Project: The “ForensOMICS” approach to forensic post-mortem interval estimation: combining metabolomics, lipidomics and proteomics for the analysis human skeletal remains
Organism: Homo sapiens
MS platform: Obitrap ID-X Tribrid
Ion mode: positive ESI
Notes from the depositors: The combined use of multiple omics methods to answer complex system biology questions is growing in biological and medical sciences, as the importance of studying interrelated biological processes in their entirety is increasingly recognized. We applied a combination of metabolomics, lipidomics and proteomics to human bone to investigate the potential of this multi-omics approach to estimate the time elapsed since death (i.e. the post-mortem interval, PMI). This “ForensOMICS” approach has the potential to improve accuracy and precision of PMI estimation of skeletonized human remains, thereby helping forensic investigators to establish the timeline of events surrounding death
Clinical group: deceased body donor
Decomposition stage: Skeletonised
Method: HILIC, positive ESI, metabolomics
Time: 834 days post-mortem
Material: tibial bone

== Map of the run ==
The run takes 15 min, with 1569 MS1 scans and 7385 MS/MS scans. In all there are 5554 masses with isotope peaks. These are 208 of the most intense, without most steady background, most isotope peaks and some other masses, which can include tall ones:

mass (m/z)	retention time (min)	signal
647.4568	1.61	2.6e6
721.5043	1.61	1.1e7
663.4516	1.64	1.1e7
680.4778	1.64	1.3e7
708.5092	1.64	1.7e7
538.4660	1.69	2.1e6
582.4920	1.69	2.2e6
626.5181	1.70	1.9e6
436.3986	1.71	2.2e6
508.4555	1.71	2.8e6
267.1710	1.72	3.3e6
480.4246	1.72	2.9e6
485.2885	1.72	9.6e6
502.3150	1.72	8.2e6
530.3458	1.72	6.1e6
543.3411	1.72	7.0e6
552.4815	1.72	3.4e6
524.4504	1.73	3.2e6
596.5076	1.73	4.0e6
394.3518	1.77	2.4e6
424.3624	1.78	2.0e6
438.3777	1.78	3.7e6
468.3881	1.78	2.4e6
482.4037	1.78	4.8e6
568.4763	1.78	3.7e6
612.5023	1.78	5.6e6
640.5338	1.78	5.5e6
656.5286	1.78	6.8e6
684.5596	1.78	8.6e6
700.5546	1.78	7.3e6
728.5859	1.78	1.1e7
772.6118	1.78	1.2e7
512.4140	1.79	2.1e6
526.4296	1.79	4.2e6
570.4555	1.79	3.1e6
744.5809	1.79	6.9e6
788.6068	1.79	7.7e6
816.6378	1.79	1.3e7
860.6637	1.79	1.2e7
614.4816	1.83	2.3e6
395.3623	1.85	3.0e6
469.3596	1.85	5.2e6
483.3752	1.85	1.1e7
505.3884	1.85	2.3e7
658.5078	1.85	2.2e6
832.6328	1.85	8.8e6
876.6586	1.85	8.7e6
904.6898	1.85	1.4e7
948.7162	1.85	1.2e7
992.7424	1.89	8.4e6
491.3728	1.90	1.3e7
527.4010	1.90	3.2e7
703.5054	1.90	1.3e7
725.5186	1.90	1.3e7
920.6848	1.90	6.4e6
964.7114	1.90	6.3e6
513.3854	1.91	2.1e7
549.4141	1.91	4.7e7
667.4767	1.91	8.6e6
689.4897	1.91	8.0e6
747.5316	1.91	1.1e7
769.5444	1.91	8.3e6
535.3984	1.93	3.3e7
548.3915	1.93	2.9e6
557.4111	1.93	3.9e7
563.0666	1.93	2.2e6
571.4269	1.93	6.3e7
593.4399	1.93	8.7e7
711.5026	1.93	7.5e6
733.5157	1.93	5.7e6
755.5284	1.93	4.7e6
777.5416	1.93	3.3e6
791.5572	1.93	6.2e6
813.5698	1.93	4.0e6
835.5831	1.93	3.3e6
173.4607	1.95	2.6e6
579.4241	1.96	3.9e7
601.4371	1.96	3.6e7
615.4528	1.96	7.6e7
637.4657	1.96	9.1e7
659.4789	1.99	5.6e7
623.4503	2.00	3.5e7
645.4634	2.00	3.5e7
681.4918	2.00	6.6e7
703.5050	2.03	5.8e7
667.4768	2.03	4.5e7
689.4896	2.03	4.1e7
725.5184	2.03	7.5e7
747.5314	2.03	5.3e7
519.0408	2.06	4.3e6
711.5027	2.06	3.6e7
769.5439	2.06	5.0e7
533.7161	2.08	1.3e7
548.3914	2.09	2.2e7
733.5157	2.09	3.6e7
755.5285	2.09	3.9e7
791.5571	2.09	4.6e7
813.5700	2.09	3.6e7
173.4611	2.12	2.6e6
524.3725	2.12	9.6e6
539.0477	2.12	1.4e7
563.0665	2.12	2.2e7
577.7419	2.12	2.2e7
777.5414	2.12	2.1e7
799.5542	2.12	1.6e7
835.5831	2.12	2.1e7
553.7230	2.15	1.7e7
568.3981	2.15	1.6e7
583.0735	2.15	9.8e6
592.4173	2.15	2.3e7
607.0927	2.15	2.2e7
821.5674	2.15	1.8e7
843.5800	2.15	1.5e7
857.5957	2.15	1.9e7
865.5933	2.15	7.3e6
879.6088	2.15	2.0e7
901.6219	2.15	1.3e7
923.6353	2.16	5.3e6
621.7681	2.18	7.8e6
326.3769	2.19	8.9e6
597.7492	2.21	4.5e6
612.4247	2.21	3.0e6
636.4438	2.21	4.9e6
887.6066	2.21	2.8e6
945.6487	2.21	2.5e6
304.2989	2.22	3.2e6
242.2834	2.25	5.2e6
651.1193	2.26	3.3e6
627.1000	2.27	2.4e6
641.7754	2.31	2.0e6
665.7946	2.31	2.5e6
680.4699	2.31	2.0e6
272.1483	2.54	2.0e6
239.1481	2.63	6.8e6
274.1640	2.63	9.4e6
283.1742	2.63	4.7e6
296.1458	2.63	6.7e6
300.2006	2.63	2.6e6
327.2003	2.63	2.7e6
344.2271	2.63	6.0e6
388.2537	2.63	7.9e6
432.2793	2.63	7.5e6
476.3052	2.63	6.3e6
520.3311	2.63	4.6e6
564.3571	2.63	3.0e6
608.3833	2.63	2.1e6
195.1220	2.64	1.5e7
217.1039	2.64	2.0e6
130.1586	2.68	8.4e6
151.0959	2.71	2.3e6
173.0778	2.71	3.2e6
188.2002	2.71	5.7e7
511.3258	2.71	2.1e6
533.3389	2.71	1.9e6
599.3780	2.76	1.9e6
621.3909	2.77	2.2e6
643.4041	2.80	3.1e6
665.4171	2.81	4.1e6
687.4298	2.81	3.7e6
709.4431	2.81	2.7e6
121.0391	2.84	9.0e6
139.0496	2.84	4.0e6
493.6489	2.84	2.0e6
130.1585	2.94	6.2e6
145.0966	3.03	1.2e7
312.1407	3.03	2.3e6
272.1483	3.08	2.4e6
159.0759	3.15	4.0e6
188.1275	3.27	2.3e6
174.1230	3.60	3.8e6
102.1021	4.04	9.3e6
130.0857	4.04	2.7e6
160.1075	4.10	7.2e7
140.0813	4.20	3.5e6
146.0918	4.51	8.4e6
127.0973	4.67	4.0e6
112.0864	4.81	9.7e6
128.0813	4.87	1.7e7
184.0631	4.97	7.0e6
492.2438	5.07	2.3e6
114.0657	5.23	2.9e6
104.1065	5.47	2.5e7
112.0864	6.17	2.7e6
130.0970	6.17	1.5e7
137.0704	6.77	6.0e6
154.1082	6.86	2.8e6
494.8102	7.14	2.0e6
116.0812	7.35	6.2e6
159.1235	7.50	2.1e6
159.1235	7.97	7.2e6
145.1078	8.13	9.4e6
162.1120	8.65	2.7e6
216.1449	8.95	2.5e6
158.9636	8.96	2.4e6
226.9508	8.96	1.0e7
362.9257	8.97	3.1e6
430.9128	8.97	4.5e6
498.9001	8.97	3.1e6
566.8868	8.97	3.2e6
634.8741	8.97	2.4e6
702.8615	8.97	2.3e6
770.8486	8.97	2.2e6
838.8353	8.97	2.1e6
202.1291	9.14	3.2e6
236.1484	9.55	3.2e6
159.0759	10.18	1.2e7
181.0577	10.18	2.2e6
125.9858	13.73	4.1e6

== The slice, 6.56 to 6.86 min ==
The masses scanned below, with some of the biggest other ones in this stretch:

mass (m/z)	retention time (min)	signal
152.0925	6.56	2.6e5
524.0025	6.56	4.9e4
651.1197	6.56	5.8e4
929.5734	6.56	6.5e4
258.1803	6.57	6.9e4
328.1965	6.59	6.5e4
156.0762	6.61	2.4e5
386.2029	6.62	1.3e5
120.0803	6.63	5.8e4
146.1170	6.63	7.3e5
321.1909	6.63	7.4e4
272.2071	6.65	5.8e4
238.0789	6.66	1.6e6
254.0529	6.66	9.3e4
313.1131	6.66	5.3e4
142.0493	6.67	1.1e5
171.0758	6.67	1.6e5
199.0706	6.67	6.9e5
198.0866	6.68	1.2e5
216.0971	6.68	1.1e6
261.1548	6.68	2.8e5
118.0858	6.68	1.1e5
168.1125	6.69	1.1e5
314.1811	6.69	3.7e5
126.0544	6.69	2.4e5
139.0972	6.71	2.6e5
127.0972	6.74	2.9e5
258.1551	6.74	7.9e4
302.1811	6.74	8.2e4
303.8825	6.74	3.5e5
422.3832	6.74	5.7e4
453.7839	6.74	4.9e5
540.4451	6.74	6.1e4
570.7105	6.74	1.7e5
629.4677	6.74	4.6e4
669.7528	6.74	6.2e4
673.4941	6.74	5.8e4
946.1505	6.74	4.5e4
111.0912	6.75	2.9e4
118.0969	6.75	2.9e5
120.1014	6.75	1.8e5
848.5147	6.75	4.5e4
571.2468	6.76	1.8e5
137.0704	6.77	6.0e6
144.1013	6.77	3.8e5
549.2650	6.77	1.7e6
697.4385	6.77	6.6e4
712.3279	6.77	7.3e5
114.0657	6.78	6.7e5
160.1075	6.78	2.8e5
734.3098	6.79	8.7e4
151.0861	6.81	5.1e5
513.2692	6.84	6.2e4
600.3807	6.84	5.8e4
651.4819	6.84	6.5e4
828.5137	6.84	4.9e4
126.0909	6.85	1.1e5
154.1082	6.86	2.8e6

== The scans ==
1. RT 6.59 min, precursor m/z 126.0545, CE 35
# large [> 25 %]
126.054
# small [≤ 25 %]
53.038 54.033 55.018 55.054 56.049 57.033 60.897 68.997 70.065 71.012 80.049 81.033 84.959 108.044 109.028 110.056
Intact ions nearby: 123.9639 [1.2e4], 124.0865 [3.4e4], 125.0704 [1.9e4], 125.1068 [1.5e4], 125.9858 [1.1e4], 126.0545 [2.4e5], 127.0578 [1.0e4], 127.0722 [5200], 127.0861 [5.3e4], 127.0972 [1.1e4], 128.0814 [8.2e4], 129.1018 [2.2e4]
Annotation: Ion formula C6H8NO2+; adduct and structure open. May be an in-source fragment. Estimated probability 1.00.
Assigned peaks:
  126.054 = precursor
  109.028 = C6H5O2+
  108.044 = C6H6NO+
  81.033 = C5H5O+
  80.049 = C5H6N+
  71.012 = C3H3O2+
  70.065 = C4H8N+
  68.997 = C3HO2+
  57.033 = C3H5O+
  56.049 = C3H6N+
  55.054 = C4H7+
  55.018 = C3H3O+
  54.033 = C3H4N+
  53.038 = C4H5+

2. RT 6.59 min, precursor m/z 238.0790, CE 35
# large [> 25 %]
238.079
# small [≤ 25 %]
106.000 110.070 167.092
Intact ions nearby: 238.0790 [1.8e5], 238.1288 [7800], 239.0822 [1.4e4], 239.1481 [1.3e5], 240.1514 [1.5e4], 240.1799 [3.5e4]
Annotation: Likely formula C8H13N3O4 ([M+Na]+, ion C8H13N3NaO4+). This ion alone may not settle the call. Estimated probability 0.93.
Assigned peaks:
  238.079 = precursor
  110.070 = C5H8N3+

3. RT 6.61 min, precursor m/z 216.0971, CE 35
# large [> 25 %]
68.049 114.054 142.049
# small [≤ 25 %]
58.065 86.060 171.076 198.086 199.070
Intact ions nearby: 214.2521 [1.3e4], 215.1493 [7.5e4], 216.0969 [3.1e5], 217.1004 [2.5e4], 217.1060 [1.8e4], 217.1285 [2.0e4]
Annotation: Elutes with scan 2, and the two masses fit one molecule, C8H13N3O4, as [M+Na]+ there and [M+H]+ here. The ion is then C8H14N3O4+.
Assigned peaks:
  199.070 = C8H11N2O4+
  171.076 = C7H11N2O3+
  142.049 = C6H8NO3+
  114.054 = C5H8NO2+
  86.060 = C4H8NO+
  68.049 = C4H6N+
  58.065 = C3H8N+
Structure candidates for C8H13N3O4 [M+H]+, most likely first:
  NC(=O)CNC(=O)C1CC(O)CN1C=O (in silico): 0.12
  NC(=O)CNC(=O)CN1CC(O)CC1=O: 0.04
  not listed: 0.84

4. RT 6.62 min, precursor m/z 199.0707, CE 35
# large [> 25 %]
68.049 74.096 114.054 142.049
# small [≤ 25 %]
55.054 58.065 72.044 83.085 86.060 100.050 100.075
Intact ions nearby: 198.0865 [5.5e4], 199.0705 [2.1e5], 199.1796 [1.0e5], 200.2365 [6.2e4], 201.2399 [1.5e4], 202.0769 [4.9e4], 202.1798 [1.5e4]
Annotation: Ion formula C8H11N2O4+; adduct and structure open. Estimated probability 0.98.
Assigned peaks:
  142.049 = C6H8NO3+
  114.054 = C5H8NO2+
  100.075 = C5H10NO+
  86.060 = C4H8NO+
  68.049 = C4H6N+
  58.065 = C3H8N+
  55.054 = C4H7+

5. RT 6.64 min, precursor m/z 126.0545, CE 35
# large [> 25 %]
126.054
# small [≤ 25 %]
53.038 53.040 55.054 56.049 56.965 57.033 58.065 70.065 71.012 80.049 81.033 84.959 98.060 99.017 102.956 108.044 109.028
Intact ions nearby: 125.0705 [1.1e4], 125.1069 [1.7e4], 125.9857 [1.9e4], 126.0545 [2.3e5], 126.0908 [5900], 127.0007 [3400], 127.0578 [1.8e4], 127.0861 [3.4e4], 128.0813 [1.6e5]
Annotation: Ion formula C6H8NO2+; adduct and structure open. May be an in-source fragment. Estimated probability 1.00.
Assigned peaks:
  126.054 = precursor
  109.028 = C6H5O2+
  108.044 = C6H6NO+
  98.060 = C5H8NO+
  81.033 = C5H5O+
  80.049 = C5H6N+
  71.012 = C3H3O2+
  70.065 = C4H8N+
  57.033 = C3H5O+
  56.049 = C3H6N+
  55.054 = C4H7+
  53.038 = C4H5+

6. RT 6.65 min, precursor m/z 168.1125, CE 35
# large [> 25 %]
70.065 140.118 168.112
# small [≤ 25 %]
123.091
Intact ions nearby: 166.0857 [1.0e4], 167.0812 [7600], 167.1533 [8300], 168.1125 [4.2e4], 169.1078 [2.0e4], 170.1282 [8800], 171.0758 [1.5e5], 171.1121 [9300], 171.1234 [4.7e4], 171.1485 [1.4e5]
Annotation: Ion formula C8H14N3O+; adduct and structure open. Estimated probability 0.99.
Assigned peaks:
  168.112 = precursor
  140.118 = C7H14N3+
  123.091 = C7H11N2+
  70.065 = C4H8N+

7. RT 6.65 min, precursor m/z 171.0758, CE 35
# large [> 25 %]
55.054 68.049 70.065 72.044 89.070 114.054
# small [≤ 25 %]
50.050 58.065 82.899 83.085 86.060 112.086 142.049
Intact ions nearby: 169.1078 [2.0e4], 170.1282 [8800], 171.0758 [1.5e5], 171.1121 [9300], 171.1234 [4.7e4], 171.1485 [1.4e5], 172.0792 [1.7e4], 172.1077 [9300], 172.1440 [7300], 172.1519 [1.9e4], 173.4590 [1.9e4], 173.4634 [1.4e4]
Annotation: Ion formula C7H11N2O3+; adduct and structure open. Estimated probability 0.99.
Assigned peaks:
  142.049 = C6H8NO3+
  114.054 = C5H8NO2+
  89.070 = C3H9N2O+
  86.060 = C4H8NO+
  83.085 = C6H11+
  72.044 = C3H6NO+
  70.065 = C4H8N+
  68.049 = C4H6N+
  58.065 = C3H8N+
  55.054 = C4H7+

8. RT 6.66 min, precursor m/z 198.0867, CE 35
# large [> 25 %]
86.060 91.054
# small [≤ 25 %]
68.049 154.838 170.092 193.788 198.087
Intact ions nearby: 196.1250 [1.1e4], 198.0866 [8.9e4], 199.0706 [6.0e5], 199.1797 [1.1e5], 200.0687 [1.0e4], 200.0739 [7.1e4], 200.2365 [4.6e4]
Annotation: Ion formula C8H12N3O3+; adduct and structure open. Estimated probability 0.99.
Assigned peaks:
  198.087 = precursor
  170.092 = C7H12N3O2+
  91.054 = C7H7+
  86.060 = C4H8NO+
  68.049 = C4H6N+

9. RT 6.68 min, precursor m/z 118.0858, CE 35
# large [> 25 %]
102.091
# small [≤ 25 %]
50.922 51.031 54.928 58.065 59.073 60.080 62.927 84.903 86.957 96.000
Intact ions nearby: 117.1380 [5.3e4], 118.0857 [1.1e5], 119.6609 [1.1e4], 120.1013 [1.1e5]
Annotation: Ion formula C5H12NO2+; adduct and structure open.

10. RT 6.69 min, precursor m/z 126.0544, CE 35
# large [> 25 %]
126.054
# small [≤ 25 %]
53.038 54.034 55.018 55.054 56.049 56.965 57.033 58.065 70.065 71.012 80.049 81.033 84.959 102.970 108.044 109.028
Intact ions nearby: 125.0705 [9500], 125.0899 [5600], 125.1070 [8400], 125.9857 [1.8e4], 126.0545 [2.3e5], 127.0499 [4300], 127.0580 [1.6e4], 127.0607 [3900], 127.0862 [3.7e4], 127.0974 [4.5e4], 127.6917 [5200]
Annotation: Ion formula C6H8NO2+; adduct and structure open. May be an in-source fragment. Estimated probability 1.00.
Assigned peaks:
  126.054 = precursor
  109.028 = C6H5O2+
  108.044 = C6H6NO+
  81.033 = C5H5O+
  80.049 = C5H6N+
  71.012 = C3H3O2+
  70.065 = C4H8N+
  57.033 = C3H5O+
  56.049 = C3H6N+
  55.054 = C4H7+
  55.018 = C3H3O+
  54.034 = C3H4N+
  53.038 = C4H5+

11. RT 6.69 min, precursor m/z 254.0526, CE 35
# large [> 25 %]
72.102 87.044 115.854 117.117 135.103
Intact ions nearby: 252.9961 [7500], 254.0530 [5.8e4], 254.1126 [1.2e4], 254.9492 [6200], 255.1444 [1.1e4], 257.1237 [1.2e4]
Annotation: Elutes with scan 2, and the two masses fit one molecule, C8H13N3O4, as [M+Na]+ there and [M+K]+ here. The ion is then C8H13KN3O4+.

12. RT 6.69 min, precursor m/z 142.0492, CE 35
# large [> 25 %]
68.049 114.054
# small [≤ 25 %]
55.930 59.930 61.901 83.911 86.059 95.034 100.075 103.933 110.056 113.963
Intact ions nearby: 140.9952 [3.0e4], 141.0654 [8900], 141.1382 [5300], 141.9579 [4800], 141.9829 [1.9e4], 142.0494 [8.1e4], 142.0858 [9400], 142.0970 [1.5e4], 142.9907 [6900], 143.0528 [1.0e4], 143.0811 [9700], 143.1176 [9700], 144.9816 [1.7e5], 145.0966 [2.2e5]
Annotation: Ion formula probably C6H8NO3+. Estimated probability 0.83.
Assigned peaks:
  114.054 = C5H8NO2+
  86.059 = C4H8NO+
  68.049 = C4H6N+

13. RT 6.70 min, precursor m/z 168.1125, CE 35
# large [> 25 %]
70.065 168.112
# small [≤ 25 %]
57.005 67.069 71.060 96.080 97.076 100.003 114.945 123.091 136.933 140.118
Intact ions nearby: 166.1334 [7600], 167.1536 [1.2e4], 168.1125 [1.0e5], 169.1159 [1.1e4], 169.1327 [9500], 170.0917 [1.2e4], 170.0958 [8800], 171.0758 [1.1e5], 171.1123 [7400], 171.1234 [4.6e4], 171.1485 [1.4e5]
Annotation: Ion formula C8H14N3O+; adduct and structure open. Estimated probability 1.00.
Assigned peaks:
  168.112 = precursor
  140.118 = C7H14N3+
  123.091 = C7H11N2+
  97.076 = C5H9N2+
  96.080 = C6H10N+
  71.060 = C3H7N2+
  70.065 = C4H8N+

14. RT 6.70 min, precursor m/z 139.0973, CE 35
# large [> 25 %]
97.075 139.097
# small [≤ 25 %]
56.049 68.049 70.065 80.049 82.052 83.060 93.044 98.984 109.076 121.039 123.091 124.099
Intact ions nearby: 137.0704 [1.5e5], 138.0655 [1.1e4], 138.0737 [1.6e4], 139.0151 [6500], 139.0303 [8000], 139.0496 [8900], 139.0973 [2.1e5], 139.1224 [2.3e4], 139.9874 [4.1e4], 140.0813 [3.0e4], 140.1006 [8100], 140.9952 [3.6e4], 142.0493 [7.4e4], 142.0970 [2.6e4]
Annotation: Likely formula C6H10N4 ([M+H]+, ion C6H11N4+). Estimated probability 0.89.
Assigned peaks:
  139.097 = precursor
  97.075 = C5H9N2+
  80.049 = C5H6N+
  70.065 = C4H8N+
  68.049 = C4H6N+
  56.049 = C3H6N+
Structure candidates for C6H10N4 [M+H]+, most likely first:
  3,5-dimethylpyrazole-1-carboximidamide, Cc1cc(C)n(C(=N)N)n1: 0.10
  1,7-dimethyl-3H-1,3,5-triazepin-2-imine, CC1=CN=CNC(=N)N1C: 0.04
  not listed: 0.86

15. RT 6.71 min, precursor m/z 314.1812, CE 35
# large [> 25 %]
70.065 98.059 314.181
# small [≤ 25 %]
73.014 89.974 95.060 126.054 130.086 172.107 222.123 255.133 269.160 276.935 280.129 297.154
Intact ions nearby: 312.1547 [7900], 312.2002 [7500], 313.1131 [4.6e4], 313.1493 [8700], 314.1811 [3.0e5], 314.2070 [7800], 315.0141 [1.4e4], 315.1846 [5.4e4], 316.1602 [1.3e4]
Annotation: Likely formula C13H23N5O4 ([M+H]+, ion C13H24N5O4+). Estimated probability 0.99.
Assigned peaks:
  314.181 = precursor
  297.154 = C13H21N4O4+
  269.160 = C12H21N4O3+
  255.133 = C12H19N2O4+
  222.123 = C11H16N3O2+
  172.107 = C7H14N3O2+
  130.086 = C6H12NO2+
  126.054 = C6H8NO2+
  98.059 = C5H8NO+
  95.060 = C5H7N2+
  70.065 = C4H8N+
Structure candidates for C13H23N5O4 [M+H]+, most likely first:
  COC(=O)C(CCCN=C(N)N)NC(=O)C1CCCN1C=O (in silico): 0.15
  not listed: 0.85

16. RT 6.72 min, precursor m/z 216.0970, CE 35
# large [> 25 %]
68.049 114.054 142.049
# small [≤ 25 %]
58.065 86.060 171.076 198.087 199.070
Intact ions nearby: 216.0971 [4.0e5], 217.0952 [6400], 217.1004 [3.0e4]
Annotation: Elutes with scan 2, and the two masses fit one molecule, C8H13N3O4, as [M+Na]+ there and [M+H]+ here. That would make the ion C8H14N3O4+.
Assigned peaks:
  199.070 = C8H11N2O4+
  198.087 = C8H12N3O3+
  171.076 = C7H11N2O3+
  142.049 = C6H8NO3+
  114.054 = C5H8NO2+
  86.060 = C4H8NO+
  68.049 = C4H6N+
  58.065 = C3H8N+
Structure candidates for C8H13N3O4 [M+H]+, most likely first:
  NC(=O)CNC(=O)C1CC(O)CN1C=O (in silico): 0.12
  NC(=O)CNC(=O)CN1CC(O)CC1=O: 0.04
  not listed: 0.84

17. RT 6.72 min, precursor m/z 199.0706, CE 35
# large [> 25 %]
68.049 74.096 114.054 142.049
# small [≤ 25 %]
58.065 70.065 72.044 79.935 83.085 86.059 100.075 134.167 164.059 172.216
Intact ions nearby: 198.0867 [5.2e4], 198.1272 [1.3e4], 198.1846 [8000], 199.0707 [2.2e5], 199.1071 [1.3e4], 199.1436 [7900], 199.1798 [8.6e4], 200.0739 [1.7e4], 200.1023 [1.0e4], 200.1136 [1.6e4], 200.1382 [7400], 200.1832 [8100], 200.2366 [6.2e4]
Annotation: Ion formula C8H11N2O4+; adduct and structure open. Estimated probability 0.98.
Assigned peaks:
  142.049 = C6H8NO3+
  114.054 = C5H8NO2+
  100.075 = C5H10NO+
  86.059 = C4H8NO+
  70.065 = C4H8N+
  68.049 = C4H6N+
  58.065 = C3H8N+

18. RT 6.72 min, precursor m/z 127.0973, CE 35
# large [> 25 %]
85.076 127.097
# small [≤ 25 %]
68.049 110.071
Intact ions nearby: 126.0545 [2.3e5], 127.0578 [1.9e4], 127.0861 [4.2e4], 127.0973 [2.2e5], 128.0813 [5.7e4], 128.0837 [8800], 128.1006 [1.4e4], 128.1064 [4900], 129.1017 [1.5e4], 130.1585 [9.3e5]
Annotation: Likely formula C5H10N4 ([M+H]+, ion C5H11N4+). Estimated probability 0.87.
Assigned peaks:
  127.097 = precursor
  110.071 = C5H8N3+
  85.076 = C4H9N2+
  68.049 = C4H6N+
Structure candidates for C5H10N4 [M+H]+, most likely first:
  2-(3-cyanopropyl)guanidine, N#CCCCN=C(N)N: 0.31
  5,6-dihydro-1H-pyridazine-2-carboximidamide, N=C(N)N1C=CCCN1: 0.04
  not listed: 0.65

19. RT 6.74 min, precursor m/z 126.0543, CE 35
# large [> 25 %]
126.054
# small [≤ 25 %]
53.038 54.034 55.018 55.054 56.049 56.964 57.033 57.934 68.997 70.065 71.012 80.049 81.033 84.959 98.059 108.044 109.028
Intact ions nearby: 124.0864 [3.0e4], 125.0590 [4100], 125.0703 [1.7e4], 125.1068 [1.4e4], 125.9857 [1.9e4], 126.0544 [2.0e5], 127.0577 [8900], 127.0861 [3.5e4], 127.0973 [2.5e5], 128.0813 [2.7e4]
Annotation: Ion formula C6H8NO2+; adduct and structure open. May be an in-source fragment. Estimated probability 1.00.
Assigned peaks:
  126.054 = precursor
  109.028 = C6H5O2+
  108.044 = C6H6NO+
  98.059 = C5H8NO+
  81.033 = C5H5O+
  80.049 = C5H6N+
  71.012 = C3H3O2+
  70.065 = C4H8N+
  68.997 = C3HO2+
  57.033 = C3H5O+
  56.049 = C3H6N+
  55.054 = C4H7+
  55.018 = C3H3O+
  54.034 = C3H4N+
  53.038 = C4H5+

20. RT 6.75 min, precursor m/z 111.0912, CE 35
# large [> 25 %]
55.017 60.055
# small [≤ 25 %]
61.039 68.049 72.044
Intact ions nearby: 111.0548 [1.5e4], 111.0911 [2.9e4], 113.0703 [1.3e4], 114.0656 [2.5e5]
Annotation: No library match. No formula scored well.

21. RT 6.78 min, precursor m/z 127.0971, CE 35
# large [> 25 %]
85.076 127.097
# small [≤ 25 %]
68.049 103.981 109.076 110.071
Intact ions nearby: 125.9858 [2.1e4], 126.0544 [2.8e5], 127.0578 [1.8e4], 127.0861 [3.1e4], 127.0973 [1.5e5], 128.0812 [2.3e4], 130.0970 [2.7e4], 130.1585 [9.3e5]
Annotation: Likely formula C5H10N4 ([M+H]+, ion C5H11N4+). Estimated probability 0.87.
Assigned peaks:
  127.097 = precursor
  110.071 = C5H8N3+
  85.076 = C4H9N2+
  68.049 = C4H6N+
Structure candidates for C5H10N4 [M+H]+, most likely first:
  2-(3-cyanopropyl)guanidine, N#CCCCN=C(N)N: 0.31
  5,6-dihydro-1H-pyridazine-2-carboximidamide, N=C(N)N1C=CCCN1: 0.04
  not listed: 0.65

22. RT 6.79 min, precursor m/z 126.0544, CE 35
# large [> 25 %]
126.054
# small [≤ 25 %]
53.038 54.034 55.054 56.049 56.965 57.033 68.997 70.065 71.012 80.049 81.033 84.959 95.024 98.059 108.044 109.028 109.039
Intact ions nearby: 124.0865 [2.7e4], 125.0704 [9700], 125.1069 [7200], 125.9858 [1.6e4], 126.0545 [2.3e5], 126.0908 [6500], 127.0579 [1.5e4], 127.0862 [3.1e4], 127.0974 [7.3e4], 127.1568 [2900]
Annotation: Likely formula C6H7NO2 ([M+H]+, ion C6H8NO2+). Estimated probability 0.97.
Assigned peaks:
  126.054 = precursor
  109.028 = C6H5O2+
  108.044 = C6H6NO+
  98.059 = C5H8NO+
  81.033 = C5H5O+
  80.049 = C5H6N+
  71.012 = C3H3O2+
  70.065 = C4H8N+
  68.997 = C3HO2+
  57.033 = C3H5O+
  56.049 = C3H6N+
  55.054 = C4H7+
  54.034 = C3H4N+
  53.038 = C4H5+
Structure candidates for C6H7NO2 [M+H]+, most likely first:
  2-methyl-4H-1,4-oxazepin-5-one, CC1=CNC(=O)C=CO1: 0.06
  Cc1occc(=O)c1N (in silico): 0.04
  Cc1c(N)occc1=O (in silico): 0.03
  not listed: 0.87

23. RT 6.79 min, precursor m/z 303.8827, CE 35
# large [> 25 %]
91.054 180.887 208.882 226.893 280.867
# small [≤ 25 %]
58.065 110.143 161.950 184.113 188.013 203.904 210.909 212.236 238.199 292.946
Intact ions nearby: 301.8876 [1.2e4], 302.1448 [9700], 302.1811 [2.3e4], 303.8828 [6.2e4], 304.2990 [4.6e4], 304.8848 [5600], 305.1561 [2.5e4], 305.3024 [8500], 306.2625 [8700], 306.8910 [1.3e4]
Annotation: Reads as inorganic or metal-containing ion. A better scan would help confirm this. Estimated probability 0.78.

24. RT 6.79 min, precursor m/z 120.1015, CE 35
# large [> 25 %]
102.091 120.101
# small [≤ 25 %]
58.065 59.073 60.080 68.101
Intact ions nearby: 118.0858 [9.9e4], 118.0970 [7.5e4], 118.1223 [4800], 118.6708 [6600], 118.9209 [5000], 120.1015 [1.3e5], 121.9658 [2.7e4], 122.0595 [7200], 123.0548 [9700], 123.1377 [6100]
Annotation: Ion formula C5H14NO2+; adduct and structure open. Estimated probability 1.00.
Assigned peaks:
  120.101 = precursor
  102.091 = C5H12NO+
  60.080 = C3H10N+
  58.065 = C3H8N+
Structure candidates for C5H13NO2 [M+H]+, most likely first:
  1-hydroxy-2-(trimethylazaniumyl)ethanolate, C[N+](C)(C)CC([O-])O: 0.47
  not listed: 0.53

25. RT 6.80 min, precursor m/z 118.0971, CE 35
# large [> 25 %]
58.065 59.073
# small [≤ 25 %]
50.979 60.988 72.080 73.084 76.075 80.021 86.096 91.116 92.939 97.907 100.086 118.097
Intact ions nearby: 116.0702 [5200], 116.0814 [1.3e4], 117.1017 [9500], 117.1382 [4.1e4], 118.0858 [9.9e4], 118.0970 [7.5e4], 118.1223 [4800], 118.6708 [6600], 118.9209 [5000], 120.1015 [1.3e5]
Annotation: Ion formula C4H12N3O+; adduct and structure open. Estimated probability 1.00.
Assigned peaks:
  118.097 = precursor
  100.086 = C4H10N3+
  76.075 = C3H10NO+
  58.065 = C3H8N+

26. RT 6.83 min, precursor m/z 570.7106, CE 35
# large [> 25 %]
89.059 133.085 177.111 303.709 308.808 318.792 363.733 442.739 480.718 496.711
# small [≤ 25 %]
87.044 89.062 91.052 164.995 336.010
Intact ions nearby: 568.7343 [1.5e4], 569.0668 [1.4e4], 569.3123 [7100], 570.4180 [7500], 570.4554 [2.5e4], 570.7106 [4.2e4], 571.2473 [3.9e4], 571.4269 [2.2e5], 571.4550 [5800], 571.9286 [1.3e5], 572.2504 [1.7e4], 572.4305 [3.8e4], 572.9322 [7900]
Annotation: Reads as inorganic or metal-containing ion. A better scan would help confirm this. Estimated probability 0.78. The spectrum may be mixed.

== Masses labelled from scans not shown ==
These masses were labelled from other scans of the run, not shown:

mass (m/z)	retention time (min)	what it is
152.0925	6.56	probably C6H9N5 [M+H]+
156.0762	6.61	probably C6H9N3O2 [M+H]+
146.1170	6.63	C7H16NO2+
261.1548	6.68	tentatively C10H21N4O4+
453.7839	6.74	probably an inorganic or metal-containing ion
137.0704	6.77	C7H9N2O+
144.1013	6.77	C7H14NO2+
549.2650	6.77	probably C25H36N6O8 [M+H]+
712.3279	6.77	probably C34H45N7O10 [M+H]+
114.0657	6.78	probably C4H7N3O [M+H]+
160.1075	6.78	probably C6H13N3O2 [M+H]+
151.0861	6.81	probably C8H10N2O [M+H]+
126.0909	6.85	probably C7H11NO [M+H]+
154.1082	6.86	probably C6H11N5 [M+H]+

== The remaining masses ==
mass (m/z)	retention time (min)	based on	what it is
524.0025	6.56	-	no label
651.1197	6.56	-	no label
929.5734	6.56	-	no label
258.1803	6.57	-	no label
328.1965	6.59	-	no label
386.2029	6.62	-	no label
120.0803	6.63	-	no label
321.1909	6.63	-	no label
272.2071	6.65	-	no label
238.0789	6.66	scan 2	probably C8H13N3O4 [M+Na]+
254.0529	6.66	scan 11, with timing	probably [M+K]+ of the molecule that gives 238.0789 (C8H13N3O4)
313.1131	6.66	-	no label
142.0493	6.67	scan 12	tentatively C6H8NO3+
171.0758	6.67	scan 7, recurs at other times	C7H11N2O3+ (perhaps background, or a peak's tail)
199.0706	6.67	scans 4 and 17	C8H11N2O4+
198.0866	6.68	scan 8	C8H12N3O3+
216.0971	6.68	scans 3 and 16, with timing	probably [M+H]+ of the molecule that gives 238.0789 (C8H13N3O4)
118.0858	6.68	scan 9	probably C5H12NO2+
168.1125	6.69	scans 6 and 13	C8H14N3O+
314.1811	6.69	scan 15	probably C13H23N5O4 [M+H]+
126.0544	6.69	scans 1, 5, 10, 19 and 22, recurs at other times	probably C6H7NO2 [M+H]+ (perhaps background, or a peak's tail)
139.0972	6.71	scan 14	probably C6H10N4 [M+H]+
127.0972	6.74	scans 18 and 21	probably C5H10N4 [M+H]+
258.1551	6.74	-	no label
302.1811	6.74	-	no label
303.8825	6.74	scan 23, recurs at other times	probably an inorganic or metal-containing ion (perhaps background, or a peak's tail)
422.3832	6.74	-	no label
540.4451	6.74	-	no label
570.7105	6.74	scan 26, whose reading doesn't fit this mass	no label
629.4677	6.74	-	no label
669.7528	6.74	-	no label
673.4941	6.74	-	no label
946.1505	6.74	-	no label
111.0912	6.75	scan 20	no label
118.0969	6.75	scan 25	C4H12N3O+
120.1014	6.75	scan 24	C5H14NO2+
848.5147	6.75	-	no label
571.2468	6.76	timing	probably [M+Na]+ of the molecule that gives 549.2650 (C25H36N6O8)
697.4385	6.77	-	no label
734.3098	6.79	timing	probably [M+Na]+ of the molecule that gives 712.3279 (C34H45N7O10)
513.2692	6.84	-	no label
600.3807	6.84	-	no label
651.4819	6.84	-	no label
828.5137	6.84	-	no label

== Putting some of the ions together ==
- At 6.66 min, 3 masses probably come from one molecule, C8H13N3O4: 238.0789 [M+Na]+, 216.0971 [M+H]+ and 254.0529 [M+K]+.
- At 6.77 min, 2 masses probably come from one molecule, C25H36N6O8: 549.2650 [M+H]+ and 571.2468 [M+Na]+.
- At 6.77 min, 2 masses probably come from one molecule, C34H45N7O10: 712.3279 [M+H]+ and 734.3098 [M+Na]+.